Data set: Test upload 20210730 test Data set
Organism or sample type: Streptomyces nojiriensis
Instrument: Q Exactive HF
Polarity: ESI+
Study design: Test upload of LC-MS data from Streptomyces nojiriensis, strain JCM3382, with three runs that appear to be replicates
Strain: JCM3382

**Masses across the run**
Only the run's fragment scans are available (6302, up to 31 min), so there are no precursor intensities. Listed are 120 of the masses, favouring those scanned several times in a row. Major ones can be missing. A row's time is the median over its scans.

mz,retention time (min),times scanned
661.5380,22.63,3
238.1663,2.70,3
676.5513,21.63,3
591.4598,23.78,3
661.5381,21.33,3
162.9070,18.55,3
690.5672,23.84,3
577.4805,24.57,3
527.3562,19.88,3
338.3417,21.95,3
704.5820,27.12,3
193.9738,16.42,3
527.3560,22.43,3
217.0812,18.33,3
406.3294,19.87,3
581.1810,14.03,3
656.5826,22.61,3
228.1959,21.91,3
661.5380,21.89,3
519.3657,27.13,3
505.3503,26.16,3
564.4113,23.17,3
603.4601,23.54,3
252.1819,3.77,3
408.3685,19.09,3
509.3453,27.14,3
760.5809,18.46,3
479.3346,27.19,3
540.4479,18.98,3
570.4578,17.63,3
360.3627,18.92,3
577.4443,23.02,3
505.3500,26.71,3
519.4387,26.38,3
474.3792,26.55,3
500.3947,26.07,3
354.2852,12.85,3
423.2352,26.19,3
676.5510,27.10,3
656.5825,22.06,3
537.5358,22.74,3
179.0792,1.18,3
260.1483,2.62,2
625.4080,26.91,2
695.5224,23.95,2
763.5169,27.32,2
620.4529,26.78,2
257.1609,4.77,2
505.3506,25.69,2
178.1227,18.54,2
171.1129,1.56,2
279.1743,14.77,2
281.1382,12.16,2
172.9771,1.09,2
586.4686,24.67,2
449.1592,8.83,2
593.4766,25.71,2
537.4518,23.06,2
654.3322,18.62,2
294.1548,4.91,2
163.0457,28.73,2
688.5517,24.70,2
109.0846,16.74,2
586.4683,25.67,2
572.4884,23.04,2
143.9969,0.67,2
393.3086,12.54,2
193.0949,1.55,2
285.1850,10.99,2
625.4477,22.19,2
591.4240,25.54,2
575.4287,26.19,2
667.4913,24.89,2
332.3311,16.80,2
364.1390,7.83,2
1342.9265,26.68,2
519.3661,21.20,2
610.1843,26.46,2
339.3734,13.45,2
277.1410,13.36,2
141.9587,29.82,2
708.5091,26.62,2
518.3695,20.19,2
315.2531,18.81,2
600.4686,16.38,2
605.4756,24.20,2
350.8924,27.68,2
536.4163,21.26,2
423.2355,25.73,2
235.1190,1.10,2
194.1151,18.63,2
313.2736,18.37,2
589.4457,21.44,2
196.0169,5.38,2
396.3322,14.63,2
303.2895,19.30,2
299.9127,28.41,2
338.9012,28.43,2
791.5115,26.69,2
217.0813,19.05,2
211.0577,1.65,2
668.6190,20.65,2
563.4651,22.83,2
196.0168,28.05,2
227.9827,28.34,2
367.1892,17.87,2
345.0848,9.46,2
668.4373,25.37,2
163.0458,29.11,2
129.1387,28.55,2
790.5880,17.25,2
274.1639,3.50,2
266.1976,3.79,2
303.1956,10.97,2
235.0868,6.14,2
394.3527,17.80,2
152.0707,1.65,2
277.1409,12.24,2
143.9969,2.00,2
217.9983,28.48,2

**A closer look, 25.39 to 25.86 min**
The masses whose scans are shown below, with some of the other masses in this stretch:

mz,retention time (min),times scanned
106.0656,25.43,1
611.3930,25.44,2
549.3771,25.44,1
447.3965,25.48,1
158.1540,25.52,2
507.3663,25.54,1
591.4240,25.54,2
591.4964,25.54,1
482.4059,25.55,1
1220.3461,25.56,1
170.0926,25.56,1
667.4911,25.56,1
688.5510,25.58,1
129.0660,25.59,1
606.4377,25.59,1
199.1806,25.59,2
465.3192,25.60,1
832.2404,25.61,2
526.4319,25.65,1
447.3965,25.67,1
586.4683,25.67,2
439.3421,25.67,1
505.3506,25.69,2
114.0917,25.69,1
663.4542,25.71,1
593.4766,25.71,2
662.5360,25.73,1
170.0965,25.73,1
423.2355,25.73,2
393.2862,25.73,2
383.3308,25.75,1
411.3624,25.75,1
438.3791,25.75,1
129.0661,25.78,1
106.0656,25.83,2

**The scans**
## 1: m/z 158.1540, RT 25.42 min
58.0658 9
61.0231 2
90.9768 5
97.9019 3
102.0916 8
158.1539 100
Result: Ion C9H20NO+, likely [M+H]+ of C9H19NO; structure open.
Possible structures for C9H19NO [M+H]+ (probability): 0.09 2,2,6,6-Tetramethyl-4-piperidinol, CC1(C)CC(O)CC(C)(C)N1 | 0.04 2-ethyl-4,4,6-trimethyl-1,3-oxazinane, CCC1NC(C)(C)CC(C)O1 | 0.87 not listed
Fragment ions: 158.1539 = C9H20NO+ precursor | 102.0916 = C5H12NO+ loss of C4H8 | 58.0658 = C3H8N+

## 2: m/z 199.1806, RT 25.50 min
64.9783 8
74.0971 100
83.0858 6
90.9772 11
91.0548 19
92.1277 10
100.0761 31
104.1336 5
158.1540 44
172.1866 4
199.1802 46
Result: The ion is C11H23N2O+. Class: Organic carbonic acids and derivatives.
Fragment ions: 199.1802 = C11H23N2O+ precursor | 158.1540 = C9H20NO+ loss of C2H3N | 100.0761 = C5H10NO+ loss of C6H13N | 91.0548 = C7H7+ | 83.0858 = C6H11+ | 74.0971 = C4H12N+

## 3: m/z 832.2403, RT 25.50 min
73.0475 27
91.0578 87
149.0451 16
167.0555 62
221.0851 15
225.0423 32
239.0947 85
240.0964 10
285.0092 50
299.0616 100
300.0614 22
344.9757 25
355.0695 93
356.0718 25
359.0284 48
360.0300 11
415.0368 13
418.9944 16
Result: Reads as siloxane background ion.

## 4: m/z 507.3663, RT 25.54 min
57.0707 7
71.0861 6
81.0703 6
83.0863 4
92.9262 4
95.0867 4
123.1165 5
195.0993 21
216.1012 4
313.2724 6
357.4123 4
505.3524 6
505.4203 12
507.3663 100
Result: By mass alone: 81.0703 C6H9+, 71.0861 C5H11+.

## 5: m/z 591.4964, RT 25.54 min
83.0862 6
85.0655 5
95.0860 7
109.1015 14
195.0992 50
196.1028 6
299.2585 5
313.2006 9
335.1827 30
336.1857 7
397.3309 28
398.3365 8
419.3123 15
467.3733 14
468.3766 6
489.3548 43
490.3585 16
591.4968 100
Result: Best ion formula, uncertain: C35H68NaO5+. This spectrum alone may not be enough to confirm it.

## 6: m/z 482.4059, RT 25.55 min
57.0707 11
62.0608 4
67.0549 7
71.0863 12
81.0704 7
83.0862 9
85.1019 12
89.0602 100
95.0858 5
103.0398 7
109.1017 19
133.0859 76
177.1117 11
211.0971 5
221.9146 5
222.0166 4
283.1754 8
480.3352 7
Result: Ion C25H56NO7+, likely [M+NH4]+ of C25H52O7; structure open.
Fragment ions: 283.1754 = C12H27O7+ | 109.1017 = C8H13+ | 103.0398 = C4H7O3+ | 95.0858 = C7H11+ | 85.1019 = C6H13+ | 83.0862 = C6H11+ | 81.0704 = C6H9+ | 71.0863 = C5H11+ | 67.0549 = C5H7+ | 57.0707 = C4H9+

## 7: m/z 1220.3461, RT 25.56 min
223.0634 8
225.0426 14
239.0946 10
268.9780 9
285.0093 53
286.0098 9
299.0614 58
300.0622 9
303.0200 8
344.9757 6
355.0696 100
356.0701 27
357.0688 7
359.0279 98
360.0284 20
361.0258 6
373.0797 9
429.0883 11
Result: Reads as siloxane background ion.

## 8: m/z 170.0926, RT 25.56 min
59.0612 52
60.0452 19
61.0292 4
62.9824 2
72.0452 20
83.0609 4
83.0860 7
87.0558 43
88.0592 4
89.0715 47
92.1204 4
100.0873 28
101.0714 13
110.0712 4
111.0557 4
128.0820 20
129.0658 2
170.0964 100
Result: Mass differences fit C2H2O to 128.0820. By mass alone: 128.0820 C5H10N3O+, 111.0557 C5H7N2O+, 110.0712 C5H8N3+, 101.0714 C4H9N2O+, 100.0873 C4H10N3+, 89.0715 C3H9N2O+, 87.0558 C3H7N2O+, 83.0609 C4H7N2+.

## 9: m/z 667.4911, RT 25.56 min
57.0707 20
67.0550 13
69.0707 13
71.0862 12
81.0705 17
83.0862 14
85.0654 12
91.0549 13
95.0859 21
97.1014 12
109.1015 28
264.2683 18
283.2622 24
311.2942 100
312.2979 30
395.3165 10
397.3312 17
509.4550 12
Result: By mass alone: 109.1015 C8H13+, 97.1014 C7H13+, 95.0859 C7H11+, 91.0549 C7H7+, 85.0654 C5H9O+.

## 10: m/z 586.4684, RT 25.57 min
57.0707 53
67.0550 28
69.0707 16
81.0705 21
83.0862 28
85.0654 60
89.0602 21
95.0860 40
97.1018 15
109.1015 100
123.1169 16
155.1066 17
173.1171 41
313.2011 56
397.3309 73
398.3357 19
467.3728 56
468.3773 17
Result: Best ion formula, uncertain: C33H64NO7+.
Fragment ions: 467.3728 = C28H51O5+ | 313.2011 = C17H29O5+ | 173.1171 = C9H17O3+ | 155.1066 = C9H15O2+ | 123.1169 = C9H15+ | 109.1015 = C8H13+ | 97.1018 = C7H13+ | 95.0860 = C7H11+ | 85.0654 = C5H9O+ | 83.0862 = C6H11+ | 81.0705 = C6H9+ | 69.0707 = C5H9+ | 67.0550 = C5H7+ | 57.0707 = C4H9+

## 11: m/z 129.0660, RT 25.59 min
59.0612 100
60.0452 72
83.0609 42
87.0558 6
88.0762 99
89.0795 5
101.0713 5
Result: The ion is C5H9N2O2+.
Fragment ions: 101.0713 = C4H9N2O+ loss of CO | 87.0558 = C3H7N2O+ loss of C2H2O | 83.0609 = C4H7N2+ loss of CH2O2 | 60.0452 = C2H6NO+ loss of C3H3NO | 59.0612 = C2H7N2+ loss of C3H2O2

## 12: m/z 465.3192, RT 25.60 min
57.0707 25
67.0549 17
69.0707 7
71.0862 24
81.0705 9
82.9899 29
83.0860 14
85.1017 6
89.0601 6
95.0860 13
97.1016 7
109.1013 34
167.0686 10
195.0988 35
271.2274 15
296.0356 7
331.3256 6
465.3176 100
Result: Best ion formula, uncertain: C25H46NaO6+.
Fragment ions: 465.3176 = C25H46NaO6+ precursor | 271.2274 = C16H31O3+ | 195.0988 = C9H16NaO3+ | 167.0686 = C7H12NaO3+ | 109.1013 = C8H13+ | 97.1016 = C7H13+ | 95.0860 = C7H11+ | 85.1017 = C6H13+ | 83.0860 = C6H11+ | 81.0705 = C6H9+ | 71.0862 = C5H11+ | 69.0707 = C5H9+ | 67.0549 = C5H7+ | 57.0707 = C4H9+

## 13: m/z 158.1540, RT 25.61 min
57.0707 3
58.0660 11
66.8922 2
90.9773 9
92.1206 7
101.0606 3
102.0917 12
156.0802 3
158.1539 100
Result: Ion C9H20NO+, likely [M+H]+ of C9H19NO; structure open.
Possible structures for C9H19NO [M+H]+ (probability): 0.11 2-ethyl-4,4,6-trimethyl-1,3-oxazinane, CCC1NC(C)(C)CC(C)O1 | 0.05 2,2,6,6-Tetramethyl-4-piperidinol, CC1(C)CC(O)CC(C)(C)N1 | 0.84 not listed
Fragment ions: 158.1539 = C9H20NO+ precursor | 102.0917 = C5H12NO+ loss of C4H8 | 58.0660 = C3H8N+ | 57.0707 = C4H9+

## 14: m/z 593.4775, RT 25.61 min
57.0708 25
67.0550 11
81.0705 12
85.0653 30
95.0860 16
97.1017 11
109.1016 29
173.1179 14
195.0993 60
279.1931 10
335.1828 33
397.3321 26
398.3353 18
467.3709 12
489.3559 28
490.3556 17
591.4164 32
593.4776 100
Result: By mass alone: 173.1179 C9H17O3+, 109.1016 C8H13+, 97.1017 C7H13+, 95.0860 C7H11+, 85.0653 C5H9O+.

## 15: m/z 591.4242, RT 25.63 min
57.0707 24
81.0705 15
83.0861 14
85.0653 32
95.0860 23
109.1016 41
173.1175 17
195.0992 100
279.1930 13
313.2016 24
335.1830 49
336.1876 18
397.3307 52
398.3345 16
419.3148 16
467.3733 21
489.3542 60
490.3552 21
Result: By mass alone: 173.1175 C9H17O3+, 109.1016 C8H13+, 95.0860 C7H11+, 85.0653 C5H9O+, 83.0861 C6H11+, 81.0705 C6H9+.

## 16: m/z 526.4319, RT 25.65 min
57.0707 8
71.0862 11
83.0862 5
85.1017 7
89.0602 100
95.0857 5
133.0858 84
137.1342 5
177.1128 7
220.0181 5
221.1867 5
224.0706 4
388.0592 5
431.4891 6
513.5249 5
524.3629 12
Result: Tentatively CCCCCCCCCCCCCOCCOCCOCCOCCOCCOCCOCCO or a related isomer (C27H56O8, [M+NH4]+).
Possible structures for C27H56O8 [M+NH4]+ (probability): 0.45 CCCCCCCCCCCCCOCCOCCOCCOCCOCCOCCOCCO | 0.04 CC(C)CCCCCCCCCCOCCOCCOCCOCCOCCOCCOCCO | 0.51 not listed
Fragment ions: 95.0857 = C7H11+ | 85.1017 = C6H13+ | 83.0862 = C6H11+ | 71.0862 = C5H11+ | 57.0707 = C4H9+

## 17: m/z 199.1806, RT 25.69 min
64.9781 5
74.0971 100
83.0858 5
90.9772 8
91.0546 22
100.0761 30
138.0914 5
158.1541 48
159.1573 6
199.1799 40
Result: The ion is C11H23N2O+. Class: Organic carbonic acids and derivatives.
Fragment ions: 199.1799 = C11H23N2O+ precursor | 158.1541 = C9H20NO+ loss of C2H3N | 100.0761 = C5H10NO+ loss of C6H13N | 91.0546 = C7H7+ | 83.0858 = C6H11+ | 74.0971 = C4H12N+

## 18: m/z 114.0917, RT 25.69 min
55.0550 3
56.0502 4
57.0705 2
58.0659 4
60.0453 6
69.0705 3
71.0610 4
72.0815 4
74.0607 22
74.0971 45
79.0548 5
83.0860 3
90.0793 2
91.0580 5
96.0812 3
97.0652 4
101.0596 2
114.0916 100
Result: Best ion formula, uncertain: C6H12NO+.
Fragment ions: 114.0916 = C6H12NO+ precursor | 97.0652 = C6H9O+ loss of NH3 | 96.0812 = C6H10N+ loss of H2O | 79.0548 = C6H7+ loss of H2O + NH3 | 74.0607 = C3H8NO+ loss of C3H4 | 72.0815 = C4H10N+ loss of C2H2O | 69.0705 = C5H9+ loss of CH3NO | 60.0453 = C2H6NO+ loss of C4H6 | 58.0659 = C3H8N+ loss of C3H4O | 57.0705 = C4H9+ loss of C2H3NO | 56.0502 = C3H6N+ loss of C3H6O | 55.0550 = C4H7+ loss of C2H5NO

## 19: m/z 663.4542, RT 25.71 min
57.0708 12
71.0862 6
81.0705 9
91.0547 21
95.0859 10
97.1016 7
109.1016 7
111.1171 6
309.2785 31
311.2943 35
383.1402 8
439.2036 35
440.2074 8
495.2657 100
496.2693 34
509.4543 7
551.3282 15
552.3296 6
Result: Likely Tris(2,4-di-tert-butylphenyl)phosphate, CC(C)(C)c1ccc(OP(=O)(Oc2ccc(C(C)(C)C)cc2C(C)(C)C)Oc2ccc(C(C)(C)C)cc2C(C)(C)C)c(C(C)(C)C)c1 or a close isomer (C42H63O4P, [M+H]+).
Possible structures for C42H63O4P [M+H]+ (probability): 0.43 Tris(2,4-di-tert-butylphenyl)phosphate, CC(C)(C)c1ccc(OP(=O)(Oc2ccc(C(C)(C)C)cc2C(C)(C)C)Oc2ccc(C(C)(C)C)cc2C(C)(C)C)c(C(C)(C)C)c1 | 0.13 tris(3,5-ditert-butylphenyl) phosphate, CC(C)(C)c1cc(OP(=O)(Oc2cc(C(C)(C)C)cc(C(C)(C)C)c2)Oc2cc(C(C)(C)C)cc(C(C)(C)C)c2)cc(C(C)(C)C)c1 | 0.06 tris(3,4-ditert-butylphenyl) phosphate, CC(C)(C)c1ccc(OP(=O)(Oc2ccc(C(C)(C)C)c(C(C)(C)C)c2)Oc2ccc(C(C)(C)C)c(C(C)(C)C)c2)cc1C(C)(C)C | 0.05 tris(2,5-ditert-butylphenyl) phosphate, CC(C)(C)c1ccc(C(C)(C)C)c(OP(=O)(Oc2cc(C(C)(C)C)ccc2C(C)(C)C)Oc2cc(C(C)(C)C)ccc2C(C)(C)C)c1 | 0.33 not listed
Fragment ions: 551.3282 = C34H48O4P+ | 495.2657 = C30H40O4P+ | 439.2036 = C26H32O4P+ | 111.1171 = C8H15+ | 109.1016 = C8H13+ | 97.1016 = C7H13+ | 95.0859 = C7H11+ | 91.0547 = C7H7+ | 81.0705 = C6H9+ | 71.0862 = C5H11+ | 57.0708 = C4H9+

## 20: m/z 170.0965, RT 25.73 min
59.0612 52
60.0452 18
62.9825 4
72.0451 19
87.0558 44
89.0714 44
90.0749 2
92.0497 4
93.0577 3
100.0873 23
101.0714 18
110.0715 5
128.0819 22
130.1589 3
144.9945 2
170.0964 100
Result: Best ion formula, uncertain: C12H12N+. This spectrum alone may not be enough to confirm it. Much of the strong signal is not assigned to this ion.

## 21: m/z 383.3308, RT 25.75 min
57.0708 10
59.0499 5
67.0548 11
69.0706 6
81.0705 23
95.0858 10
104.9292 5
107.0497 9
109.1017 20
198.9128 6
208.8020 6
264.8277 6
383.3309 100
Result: Best ion formula, uncertain: C27H43O+.
Possible structures for C27H42O [M+H]+ (probability): 0.14 CC(C)CCCC(C)C1CCC2C3C(C=O)=C4C=CCCC4(C)C3CCC12C | 0.03 CC(C)CCCC(C)C1CCC2C3C=CC4CC(=O)C=CC4(C)C3CCC12C | 0.83 not listed
Fragment ions: 383.3309 = C27H43O+ precursor | 109.1017 = C8H13+ | 107.0497 = C7H7O+ | 95.0858 = C7H11+ | 81.0705 = C6H9+ | 69.0706 = C5H9+ | 67.0548 = C5H7+ | 59.0499 = C3H7O+ | 57.0708 = C4H9+

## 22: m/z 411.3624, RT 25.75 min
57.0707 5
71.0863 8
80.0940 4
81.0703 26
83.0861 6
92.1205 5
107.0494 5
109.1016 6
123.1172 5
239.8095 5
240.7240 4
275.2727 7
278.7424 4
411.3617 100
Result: Ion C29H47O+, likely [M+H]+ of C29H46O; structure open.
Possible structures for C29H46O [M+H]+ (probability): 0.12 Stigmasta-3,5-dien-7-one, CCC(CCC(C)C1CCC2C3C(=O)C=C4C=CCCC4(C)C3CCC12C)C(C)C | 0.09 CCC(C=CC(C)C1CCC2C3CC(=O)C4=CCCCC4(C)C3CCC12C)C(C)C | 0.08 CC1=CC2CCC3(C)C4CCC5(C)C(C(C)CCCC(C)C)CCC5C4CC23C1=O | 0.06 CCCCOc1ccc(C2CCC3CC(C4CCC(CCC)CC4)CCC3C2)cc1 | 0.05 stigmast-1,4-dien-3-one, CCC(CCC(C)C1CCC2C3CCC4=CC(=O)C=CC4(C)C3CCC12C)C(C)C | 0.60 not listed
Fragment ions: 411.3617 = C29H47O+ precursor | 123.1172 = C9H15+ | 109.1016 = C8H13+ | 107.0494 = C7H7O+ | 83.0861 = C6H11+ | 81.0703 = C6H9+ | 71.0863 = C5H11+ | 57.0707 = C4H9+

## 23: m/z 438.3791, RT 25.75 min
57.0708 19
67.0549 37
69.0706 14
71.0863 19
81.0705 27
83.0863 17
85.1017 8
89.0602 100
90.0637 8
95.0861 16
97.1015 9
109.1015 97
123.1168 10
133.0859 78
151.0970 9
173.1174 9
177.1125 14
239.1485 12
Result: Best ion formula, uncertain: C23H52NO6+. This spectrum alone may not be enough to confirm it.
Possible structures for C23H48O6 [M+NH4]+ (probability): 0.22 2-[2-[2-[2-(2-tridecoxyethoxy)ethoxy]ethoxy]ethoxy]ethanol, CCCCCCCCCCCCCOCCOCCOCCOCCOCCO | 0.78 not listed
Fragment ions: 239.1485 = C10H23O6+ | 173.1174 = C9H17O3+ | 151.0970 = C6H15O4+ | 123.1168 = C9H15+ | 109.1015 = C8H13+ | 97.1015 = C7H13+ | 95.0861 = C7H11+ | 85.1017 = C6H13+ | 83.0863 = C6H11+ | 81.0705 = C6H9+ | 71.0863 = C5H11+ | 69.0706 = C5H9+ | 67.0549 = C5H7+ | 57.0708 = C4H9+

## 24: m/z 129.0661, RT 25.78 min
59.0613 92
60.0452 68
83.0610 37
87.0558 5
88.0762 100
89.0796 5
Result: The ion is C5H9N2O2+.
Fragment ions: 87.0558 = C3H7N2O+ loss of C2H2O | 83.0610 = C4H7N2+ loss of CH2O2 | 60.0452 = C2H6NO+ loss of C3H3NO | 59.0613 = C2H7N2+ loss of C3H2O2

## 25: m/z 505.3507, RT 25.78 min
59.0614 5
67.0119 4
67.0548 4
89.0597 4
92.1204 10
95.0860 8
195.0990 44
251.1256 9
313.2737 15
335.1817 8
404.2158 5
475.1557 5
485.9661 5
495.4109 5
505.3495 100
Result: Ion C28H50NaO6+, likely [M+Na]+ of C28H50O6; structure open. A better scan would help confirm this.
Fragment ions: 505.3495 = C28H50NaO6+ precursor | 313.2737 = C19H37O3+ | 251.1256 = C12H20NaO4+ | 195.0990 = C9H16NaO3+ | 95.0860 = C7H11+ | 67.0548 = C5H7+

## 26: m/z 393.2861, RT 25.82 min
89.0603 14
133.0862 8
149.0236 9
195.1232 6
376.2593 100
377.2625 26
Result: Best ion formula, uncertain: C21H37N4O3+.
Possible structures for C21H33N3O3 [M+NH4]+ (probability): 0.25 CC(C)(C)C(=O)Nc1cc(NC(=O)C(C)(C)C)cc(NC(=O)C(C)(C)C)c1 | 0.75 not listed
Fragment ions: 376.2593 = C21H34N3O3+ loss of NH3 | 149.0236 = C8H5O3+

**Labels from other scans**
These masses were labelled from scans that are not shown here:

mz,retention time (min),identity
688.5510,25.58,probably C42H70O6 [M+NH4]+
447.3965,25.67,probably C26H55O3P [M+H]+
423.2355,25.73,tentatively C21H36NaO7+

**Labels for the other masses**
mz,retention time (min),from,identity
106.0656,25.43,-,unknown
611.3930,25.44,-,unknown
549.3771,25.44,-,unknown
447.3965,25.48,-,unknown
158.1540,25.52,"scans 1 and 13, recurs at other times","probably C9H19NO [M+H]+ (perhaps background, or a peak's tail)"
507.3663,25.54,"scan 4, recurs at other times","unknown (perhaps background, or a peak's tail)"
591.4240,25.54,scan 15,unknown
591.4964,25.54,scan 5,tentatively C35H68NaO5+
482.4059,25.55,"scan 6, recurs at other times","probably C25H52O7 [M+NH4]+ (perhaps background, or a peak's tail)"
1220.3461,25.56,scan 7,probably a siloxane background ion
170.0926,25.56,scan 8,unknown
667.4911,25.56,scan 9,unknown
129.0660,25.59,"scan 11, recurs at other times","C5H9N2O2+ (perhaps background, or a peak's tail)"
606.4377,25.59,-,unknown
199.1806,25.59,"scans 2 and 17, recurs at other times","C11H23N2O+ (perhaps background, or a peak's tail)"
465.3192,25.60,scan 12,tentatively C25H46NaO6+
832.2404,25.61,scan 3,probably a siloxane background ion
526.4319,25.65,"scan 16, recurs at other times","tentatively CCCCCCCCCCCCCOCCOCCOCCOCCOCCOCCOCCO or an isomer, C27H56O8 [M+NH4]+, usually a lab contaminant (perhaps background, or a peak's tail)"
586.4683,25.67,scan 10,tentatively C33H64NO7+
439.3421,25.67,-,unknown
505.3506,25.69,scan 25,probably C28H50O6 [M+Na]+
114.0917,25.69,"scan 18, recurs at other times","tentatively C6H12NO+ (perhaps background, or a peak's tail)"
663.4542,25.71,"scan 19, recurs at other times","likely Tris(2,4-di-tert-butylphenyl)phosphate or an isomer, C42H63O4P [M+H]+, usually a lab contaminant (perhaps background, or a peak's tail)"
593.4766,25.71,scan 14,unknown
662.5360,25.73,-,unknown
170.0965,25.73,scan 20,tentatively C12H12N+ (the spectrum may be mixed)
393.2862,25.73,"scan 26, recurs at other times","tentatively C21H37N4O3+ (perhaps background, or a peak's tail)"
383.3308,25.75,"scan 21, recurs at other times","tentatively C27H43O+ (perhaps background, or a peak's tail)"
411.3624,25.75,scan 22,probably C29H46O [M+H]+
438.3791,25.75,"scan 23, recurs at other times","tentatively C23H52NO6+ (perhaps background, or a peak's tail)"
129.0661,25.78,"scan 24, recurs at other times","C5H9N2O2+ (perhaps background, or a peak's tail)"
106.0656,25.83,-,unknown